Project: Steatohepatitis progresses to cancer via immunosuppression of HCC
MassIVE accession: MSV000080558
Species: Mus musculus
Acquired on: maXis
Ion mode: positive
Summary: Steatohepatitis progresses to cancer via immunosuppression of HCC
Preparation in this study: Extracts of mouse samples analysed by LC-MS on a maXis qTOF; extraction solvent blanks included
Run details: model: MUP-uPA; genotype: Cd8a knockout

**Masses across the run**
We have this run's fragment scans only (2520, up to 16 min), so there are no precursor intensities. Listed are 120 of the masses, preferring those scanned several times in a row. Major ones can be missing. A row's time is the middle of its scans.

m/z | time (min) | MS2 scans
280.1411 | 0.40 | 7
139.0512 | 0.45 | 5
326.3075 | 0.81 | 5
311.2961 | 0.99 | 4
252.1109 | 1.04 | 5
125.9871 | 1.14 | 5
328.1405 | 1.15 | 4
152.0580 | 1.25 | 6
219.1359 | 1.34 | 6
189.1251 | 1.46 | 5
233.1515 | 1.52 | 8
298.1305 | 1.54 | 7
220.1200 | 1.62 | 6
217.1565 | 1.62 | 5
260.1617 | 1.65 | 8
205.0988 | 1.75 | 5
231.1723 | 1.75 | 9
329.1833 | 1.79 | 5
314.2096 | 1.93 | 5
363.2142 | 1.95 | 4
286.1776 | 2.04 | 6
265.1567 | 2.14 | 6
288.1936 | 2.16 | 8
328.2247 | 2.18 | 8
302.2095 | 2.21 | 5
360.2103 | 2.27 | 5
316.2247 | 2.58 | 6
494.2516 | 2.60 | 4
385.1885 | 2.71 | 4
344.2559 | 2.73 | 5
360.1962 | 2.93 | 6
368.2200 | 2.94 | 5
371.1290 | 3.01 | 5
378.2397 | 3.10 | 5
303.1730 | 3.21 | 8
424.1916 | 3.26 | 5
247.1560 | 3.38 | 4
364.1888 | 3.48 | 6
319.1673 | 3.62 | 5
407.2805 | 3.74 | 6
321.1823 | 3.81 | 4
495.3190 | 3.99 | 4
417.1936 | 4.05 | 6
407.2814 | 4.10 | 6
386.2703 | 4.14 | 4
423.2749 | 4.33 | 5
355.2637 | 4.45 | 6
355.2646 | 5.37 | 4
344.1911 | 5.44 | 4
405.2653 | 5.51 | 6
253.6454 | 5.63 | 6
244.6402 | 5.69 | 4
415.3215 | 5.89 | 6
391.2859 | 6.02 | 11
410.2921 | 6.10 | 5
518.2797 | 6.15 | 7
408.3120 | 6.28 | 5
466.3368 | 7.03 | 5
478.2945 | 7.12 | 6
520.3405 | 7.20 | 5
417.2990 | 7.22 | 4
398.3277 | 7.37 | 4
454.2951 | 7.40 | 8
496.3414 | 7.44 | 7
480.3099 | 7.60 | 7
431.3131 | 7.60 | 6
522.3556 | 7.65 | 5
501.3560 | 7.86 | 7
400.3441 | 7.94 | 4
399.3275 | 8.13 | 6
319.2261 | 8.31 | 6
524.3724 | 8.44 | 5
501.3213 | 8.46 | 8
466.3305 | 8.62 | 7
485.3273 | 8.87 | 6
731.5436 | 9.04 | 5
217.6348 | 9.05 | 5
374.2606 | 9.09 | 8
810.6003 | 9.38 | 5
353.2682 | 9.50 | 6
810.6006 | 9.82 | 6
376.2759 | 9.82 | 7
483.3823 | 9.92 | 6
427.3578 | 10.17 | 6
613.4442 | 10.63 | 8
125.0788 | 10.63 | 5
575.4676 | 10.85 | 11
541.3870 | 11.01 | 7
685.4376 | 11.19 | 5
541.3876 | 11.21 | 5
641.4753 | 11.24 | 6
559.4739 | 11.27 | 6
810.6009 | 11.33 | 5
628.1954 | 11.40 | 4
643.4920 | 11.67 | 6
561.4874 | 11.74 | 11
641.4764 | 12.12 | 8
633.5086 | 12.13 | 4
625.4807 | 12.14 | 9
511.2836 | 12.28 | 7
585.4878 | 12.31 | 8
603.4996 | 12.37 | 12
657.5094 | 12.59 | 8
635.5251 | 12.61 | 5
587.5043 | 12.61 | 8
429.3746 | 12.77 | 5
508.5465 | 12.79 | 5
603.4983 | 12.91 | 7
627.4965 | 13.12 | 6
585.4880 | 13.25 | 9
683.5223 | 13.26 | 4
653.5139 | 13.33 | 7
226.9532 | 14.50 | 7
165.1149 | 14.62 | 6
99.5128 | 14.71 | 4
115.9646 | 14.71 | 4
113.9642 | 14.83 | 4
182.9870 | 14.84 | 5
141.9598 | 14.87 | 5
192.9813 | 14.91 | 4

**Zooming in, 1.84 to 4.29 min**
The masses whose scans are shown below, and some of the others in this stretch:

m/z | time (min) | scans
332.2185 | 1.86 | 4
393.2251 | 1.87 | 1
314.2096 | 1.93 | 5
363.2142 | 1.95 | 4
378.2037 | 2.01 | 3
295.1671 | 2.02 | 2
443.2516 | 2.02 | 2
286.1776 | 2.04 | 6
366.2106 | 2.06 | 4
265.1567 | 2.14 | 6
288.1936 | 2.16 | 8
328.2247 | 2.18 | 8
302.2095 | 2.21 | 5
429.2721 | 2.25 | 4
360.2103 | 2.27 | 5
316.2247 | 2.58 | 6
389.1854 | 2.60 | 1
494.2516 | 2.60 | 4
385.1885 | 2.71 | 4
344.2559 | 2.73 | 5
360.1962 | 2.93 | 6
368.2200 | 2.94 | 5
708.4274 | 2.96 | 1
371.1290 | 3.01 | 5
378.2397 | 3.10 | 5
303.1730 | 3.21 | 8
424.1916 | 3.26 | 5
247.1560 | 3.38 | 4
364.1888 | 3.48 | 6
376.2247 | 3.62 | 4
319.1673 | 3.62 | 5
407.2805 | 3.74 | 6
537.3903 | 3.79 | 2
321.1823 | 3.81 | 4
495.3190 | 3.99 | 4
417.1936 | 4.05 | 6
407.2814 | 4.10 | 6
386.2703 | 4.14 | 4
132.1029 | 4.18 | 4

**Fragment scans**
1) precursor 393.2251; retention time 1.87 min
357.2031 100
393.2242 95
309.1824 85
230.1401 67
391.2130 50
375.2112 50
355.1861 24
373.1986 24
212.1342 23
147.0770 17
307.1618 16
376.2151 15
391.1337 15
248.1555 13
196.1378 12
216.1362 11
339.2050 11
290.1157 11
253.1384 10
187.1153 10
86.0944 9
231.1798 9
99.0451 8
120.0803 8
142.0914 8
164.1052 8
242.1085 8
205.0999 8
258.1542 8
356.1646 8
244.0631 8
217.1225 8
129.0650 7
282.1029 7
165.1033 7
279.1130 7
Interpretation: Mass differences fit H2O to 375.2112, 2 H2O to 357.2031. Peaks explained: 375.2112 C17H31N2O7+, 357.2031 C17H29N2O6+, 309.1824 C16H25N2O4+, 230.1401 C11H20NO4+. Tentative composition C17H33N2O8+.

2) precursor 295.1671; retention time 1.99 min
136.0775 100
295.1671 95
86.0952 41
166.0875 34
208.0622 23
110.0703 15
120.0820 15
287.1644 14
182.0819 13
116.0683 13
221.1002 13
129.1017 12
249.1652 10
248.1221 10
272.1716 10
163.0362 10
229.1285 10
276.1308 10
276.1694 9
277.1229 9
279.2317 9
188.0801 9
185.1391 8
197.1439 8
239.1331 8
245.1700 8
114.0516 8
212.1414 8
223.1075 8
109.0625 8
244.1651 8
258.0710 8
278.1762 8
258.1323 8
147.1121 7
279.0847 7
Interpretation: Fragments: 166.0875 C9H12NO2+, 136.0775 C8H10NO+, 86.0952 C5H12N+. Ion C15H23N2O4+, likely [M+H]+ of C15H22N2O4; structure open. Likely class: Carboxylic acids and derivatives.
Chance of each structure for C15H22N2O4 [M+H]+: H-Tyr-Leu-OH, CC(C)CC(NC(=O)C(N)Cc1ccc(O)cc1)C(=O)O 0.07; H-Leu-Tyr-OH, CC(C)CC(N)C(=O)NC(Cc1ccc(O)cc1)C(=O)O 0.04; not listed 0.89

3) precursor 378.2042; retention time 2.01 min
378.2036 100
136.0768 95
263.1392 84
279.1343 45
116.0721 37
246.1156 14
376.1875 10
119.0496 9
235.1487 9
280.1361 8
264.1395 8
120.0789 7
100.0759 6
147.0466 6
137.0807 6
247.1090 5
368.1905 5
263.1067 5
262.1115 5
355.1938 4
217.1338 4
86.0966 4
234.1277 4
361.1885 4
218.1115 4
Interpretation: [M+H]+ of C19H27N3O5; a weak lead is Val-Tyr-Pro, CC(C)C(N)C(=O)NC(Cc1ccc(O)cc1)C(=O)N1CCCC1C(=O)O or something close to it. Likely class: Carboxylic acids and derivatives.
Chance of each structure for C19H27N3O5 [M+H]+: Val-Tyr-Pro, CC(C)C(N)C(=O)NC(Cc1ccc(O)cc1)C(=O)N1CCCC1C(=O)O 0.13; NCCCCC(=O)NC(Cc1ccc(O)cc1)C(=O)N1CCCC1C(=O)O (in silico) 0.11; Tyr-Val-Pro, CC(C)C(NC(=O)C(N)Cc1ccc(O)cc1)C(=O)N1CCCC1C(=O)O 0.07; not listed 0.69

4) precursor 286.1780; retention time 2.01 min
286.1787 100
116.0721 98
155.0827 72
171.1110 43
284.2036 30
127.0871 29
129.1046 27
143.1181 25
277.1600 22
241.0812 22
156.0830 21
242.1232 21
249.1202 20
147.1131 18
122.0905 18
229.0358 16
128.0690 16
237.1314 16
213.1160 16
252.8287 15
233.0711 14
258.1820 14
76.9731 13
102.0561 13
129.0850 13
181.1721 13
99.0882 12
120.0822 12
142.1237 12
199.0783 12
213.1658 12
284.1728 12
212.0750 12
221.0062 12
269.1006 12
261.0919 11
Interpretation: Mass differences fit CO to 258.1820. Ion formula C13H24N3O4+; adduct and structure open. This scan alone may not settle the call.

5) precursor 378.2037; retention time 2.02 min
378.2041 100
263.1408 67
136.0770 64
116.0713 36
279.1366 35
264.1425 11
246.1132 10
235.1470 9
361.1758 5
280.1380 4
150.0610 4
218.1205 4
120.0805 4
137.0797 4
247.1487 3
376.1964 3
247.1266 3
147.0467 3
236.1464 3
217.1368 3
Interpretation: Assigned ions: 279.1366 C14H19N2O4+, 263.1408 C14H19N2O3+, 136.0770 C8H10NO+, 116.0713 C5H10NO2+. [M+H]+ of C19H27N3O5; a weak lead is Val-Tyr-Pro, CC(C)C(N)C(=O)NC(Cc1ccc(O)cc1)C(=O)N1CCCC1C(=O)O or something close to it. Likely class: Carboxylic acids and derivatives.
Chance of each structure for C19H27N3O5 [M+H]+: Val-Tyr-Pro, CC(C)C(N)C(=O)NC(Cc1ccc(O)cc1)C(=O)N1CCCC1C(=O)O 0.13; NCCCCC(=O)NC(Cc1ccc(O)cc1)C(=O)N1CCCC1C(=O)O (in silico) 0.11; Tyr-Val-Pro, CC(C)C(NC(=O)C(N)Cc1ccc(O)cc1)C(=O)N1CCCC1C(=O)O 0.07; not listed 0.69

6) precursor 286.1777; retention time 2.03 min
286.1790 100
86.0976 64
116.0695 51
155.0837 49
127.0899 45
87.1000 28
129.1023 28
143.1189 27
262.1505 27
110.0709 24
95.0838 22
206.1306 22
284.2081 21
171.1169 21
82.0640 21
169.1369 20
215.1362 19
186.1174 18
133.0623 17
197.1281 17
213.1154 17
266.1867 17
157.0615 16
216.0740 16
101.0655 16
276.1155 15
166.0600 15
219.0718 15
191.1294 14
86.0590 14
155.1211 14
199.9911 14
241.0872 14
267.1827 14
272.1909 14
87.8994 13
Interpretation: Ion formula C13H24N3O4+; adduct and structure open. This scan alone may not settle the call.

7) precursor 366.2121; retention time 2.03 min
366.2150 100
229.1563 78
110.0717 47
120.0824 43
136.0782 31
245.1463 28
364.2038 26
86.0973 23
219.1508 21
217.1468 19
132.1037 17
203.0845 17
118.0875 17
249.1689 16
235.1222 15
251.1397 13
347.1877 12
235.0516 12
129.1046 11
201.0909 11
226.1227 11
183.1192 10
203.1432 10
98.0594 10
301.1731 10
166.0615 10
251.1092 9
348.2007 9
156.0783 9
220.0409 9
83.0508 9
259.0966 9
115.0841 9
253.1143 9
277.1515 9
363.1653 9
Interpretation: Mass differences fit H2O to 348.2007. Tentative composition C17H28N5O4+. This scan alone may not settle the call.
Chance of each structure for C17H27N5O4 [M+H]+: CCC(C)C(NC(=O)C1CCCN1C(=O)C(N)Cc1cnc[nH]1)C(=O)O 0.13; CC(C)CC(NC(=O)C1CCCN1C(=O)C(N)Cc1cnc[nH]1)C(=O)O 0.10; COC(=O)C(NC(=O)C1CCCN1C(=O)C(N)Cc1cnc[nH]1)C(C)C (in silico) 0.03; not listed 0.74

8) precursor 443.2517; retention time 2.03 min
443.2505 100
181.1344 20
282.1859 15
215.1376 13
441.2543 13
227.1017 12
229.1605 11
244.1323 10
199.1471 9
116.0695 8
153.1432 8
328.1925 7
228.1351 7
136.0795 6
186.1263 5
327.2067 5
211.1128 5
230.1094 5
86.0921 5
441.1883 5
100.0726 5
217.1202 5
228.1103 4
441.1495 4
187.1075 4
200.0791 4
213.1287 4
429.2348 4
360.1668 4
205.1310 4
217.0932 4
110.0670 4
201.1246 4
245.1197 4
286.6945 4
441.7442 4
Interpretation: Ion C20H35N4O7+, likely [M+H]+ of C20H34N4O7; structure open. This scan alone may not settle the call.

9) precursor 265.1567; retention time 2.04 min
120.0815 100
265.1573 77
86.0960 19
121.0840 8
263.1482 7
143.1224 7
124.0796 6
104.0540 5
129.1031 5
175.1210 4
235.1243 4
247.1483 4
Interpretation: Ion C14H21N2O3+, likely [M+H]+ of C14H20N2O3; structure open. Likely class: Carboxylic acids and derivatives. This scan alone may not settle the call.

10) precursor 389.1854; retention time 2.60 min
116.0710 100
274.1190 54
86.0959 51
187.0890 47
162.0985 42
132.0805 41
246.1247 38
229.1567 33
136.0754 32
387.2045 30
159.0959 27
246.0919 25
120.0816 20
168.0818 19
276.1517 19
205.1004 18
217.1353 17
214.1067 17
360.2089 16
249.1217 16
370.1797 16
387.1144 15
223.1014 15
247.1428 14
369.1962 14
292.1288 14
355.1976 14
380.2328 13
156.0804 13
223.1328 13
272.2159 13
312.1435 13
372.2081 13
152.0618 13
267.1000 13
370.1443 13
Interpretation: Mass differences fit H2S to 355.1976. By mass alone: 116.0710 C5H10NO2+, 86.0959 C5H12N+. Possible markers: 86.0959 (leucine or isoleucine immonium). No formula scored well. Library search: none.

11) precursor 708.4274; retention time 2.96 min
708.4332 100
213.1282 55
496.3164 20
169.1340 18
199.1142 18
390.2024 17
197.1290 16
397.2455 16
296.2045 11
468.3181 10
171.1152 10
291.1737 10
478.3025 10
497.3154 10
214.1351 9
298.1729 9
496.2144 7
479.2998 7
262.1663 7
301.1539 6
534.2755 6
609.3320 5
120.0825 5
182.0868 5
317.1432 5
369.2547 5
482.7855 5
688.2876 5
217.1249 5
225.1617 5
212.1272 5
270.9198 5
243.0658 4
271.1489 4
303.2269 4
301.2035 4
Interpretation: Likely CC(C)C(NC(=O)C(NC(=O)C1CCCN1C(=O)C(N)C(C)O)C(C)C)C(=O)NC(C(=O)N1CCCC1C(=O)N1CCCC1C(=O)O)C(C)C or a close isomer (C34H57N7O9, [M+H]+). Likely class: Polypeptides. This scan alone may not settle the call.

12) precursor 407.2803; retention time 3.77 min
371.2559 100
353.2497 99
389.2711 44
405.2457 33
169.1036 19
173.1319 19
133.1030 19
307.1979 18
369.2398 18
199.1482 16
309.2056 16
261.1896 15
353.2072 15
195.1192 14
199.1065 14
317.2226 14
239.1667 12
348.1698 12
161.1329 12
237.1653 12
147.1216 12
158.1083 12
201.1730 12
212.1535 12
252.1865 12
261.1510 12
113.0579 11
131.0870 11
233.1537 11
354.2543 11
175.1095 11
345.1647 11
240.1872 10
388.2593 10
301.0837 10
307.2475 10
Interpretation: Ion formula C24H39O5+; adduct and structure open. Likely class: Steroids and steroid derivatives.

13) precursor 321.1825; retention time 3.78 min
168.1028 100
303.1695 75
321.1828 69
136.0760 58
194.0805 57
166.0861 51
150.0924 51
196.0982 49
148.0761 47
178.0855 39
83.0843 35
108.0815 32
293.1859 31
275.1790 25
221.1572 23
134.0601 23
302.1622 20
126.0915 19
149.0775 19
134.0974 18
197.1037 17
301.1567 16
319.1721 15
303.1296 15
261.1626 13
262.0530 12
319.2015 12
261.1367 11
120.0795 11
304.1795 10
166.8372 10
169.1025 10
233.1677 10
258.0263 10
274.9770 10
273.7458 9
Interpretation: Assigned product ions: 303.1695 C17H23N2O3+, 168.1028 C9H14NO2+, 136.0760 C8H10NO+. Ion formula C17H25N2O4+; adduct and structure open.

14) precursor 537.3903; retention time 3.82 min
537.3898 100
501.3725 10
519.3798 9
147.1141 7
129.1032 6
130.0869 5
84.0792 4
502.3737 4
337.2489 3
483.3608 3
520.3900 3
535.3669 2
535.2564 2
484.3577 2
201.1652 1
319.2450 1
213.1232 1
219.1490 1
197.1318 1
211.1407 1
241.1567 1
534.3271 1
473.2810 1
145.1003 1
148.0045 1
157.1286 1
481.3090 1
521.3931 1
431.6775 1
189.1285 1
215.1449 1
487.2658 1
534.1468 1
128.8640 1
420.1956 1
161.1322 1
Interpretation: Fragments: 519.3798 C30H51N2O5+, 501.3725 C30H49N2O4+, 147.1141 C6H15N2O2+. Ion C30H53N2O6+, likely [M+H]+ of C30H52N2O6; structure open. Likely class: Steroids and steroid derivatives.

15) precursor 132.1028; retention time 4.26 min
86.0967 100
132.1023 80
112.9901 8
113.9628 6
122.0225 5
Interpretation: Mass differences fit CH2O2 to 86.0967. [M+H]+ of C6H13NO2; a weak lead is Leucine, CC(C)CC(N)C(=O)O or something close to it. Likely class: Carboxylic acids and derivatives.

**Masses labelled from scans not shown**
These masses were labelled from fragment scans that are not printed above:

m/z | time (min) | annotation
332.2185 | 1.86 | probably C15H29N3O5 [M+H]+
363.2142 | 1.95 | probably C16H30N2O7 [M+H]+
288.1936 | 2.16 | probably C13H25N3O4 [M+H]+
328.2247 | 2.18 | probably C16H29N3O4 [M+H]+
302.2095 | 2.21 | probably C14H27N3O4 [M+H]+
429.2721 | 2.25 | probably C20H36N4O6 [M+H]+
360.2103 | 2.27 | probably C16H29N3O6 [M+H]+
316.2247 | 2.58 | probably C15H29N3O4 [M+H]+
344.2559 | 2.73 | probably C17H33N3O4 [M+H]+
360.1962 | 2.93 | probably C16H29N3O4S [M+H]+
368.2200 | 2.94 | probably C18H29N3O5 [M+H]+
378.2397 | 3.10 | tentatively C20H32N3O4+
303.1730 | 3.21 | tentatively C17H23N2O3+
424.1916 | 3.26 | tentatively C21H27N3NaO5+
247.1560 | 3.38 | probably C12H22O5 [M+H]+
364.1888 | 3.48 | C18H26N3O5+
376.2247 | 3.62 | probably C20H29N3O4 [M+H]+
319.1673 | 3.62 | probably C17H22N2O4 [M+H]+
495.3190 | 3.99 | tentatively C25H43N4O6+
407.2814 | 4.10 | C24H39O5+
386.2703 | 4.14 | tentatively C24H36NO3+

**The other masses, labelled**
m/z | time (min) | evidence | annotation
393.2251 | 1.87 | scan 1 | tentatively C17H33N2O8+
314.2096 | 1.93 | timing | probably [M+H-H2O]+ of the molecule that gives 332.2185 (C15H29N3O5)
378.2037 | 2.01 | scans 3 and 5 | tentatively Val-Tyr-Pro or an isomer, C19H27N3O5 [M+H]+
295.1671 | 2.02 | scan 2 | probably C15H22N2O4 [M+H]+
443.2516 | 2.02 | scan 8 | probably C20H34N4O7 [M+H]+
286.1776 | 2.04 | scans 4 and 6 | probably C13H24N3O4+
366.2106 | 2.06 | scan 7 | tentatively C17H28N5O4+
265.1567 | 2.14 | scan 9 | probably C14H20N2O3 [M+H]+
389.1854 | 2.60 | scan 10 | unassigned
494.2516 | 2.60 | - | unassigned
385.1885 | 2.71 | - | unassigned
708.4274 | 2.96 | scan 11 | likely CC(C)C(NC(=O)C(NC(=O)C1CCCN1C(=O)C(N)C(C)O)C(C)C)C(=O)NC(C(=O)N1CCCC1C(=O)N1CCCC1C(=O)O)C(C)C or an isomer, C34H57N7O9 [M+H]+
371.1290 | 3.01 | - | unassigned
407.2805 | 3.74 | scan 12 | C24H39O5+
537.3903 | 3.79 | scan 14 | probably C30H52N2O6 [M+H]+
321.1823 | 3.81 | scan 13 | C17H25N2O4+
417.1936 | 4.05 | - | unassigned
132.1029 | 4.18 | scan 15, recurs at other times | tentatively Leucine or an isomer, C6H13NO2 [M+H]+ (perhaps background, or a peak's tail)

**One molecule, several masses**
- At 1.86 min, 2 masses probably come from one molecule, C15H29N3O5: 332.2185 [M+H]+ and 314.2096 [M+H-H2O]+.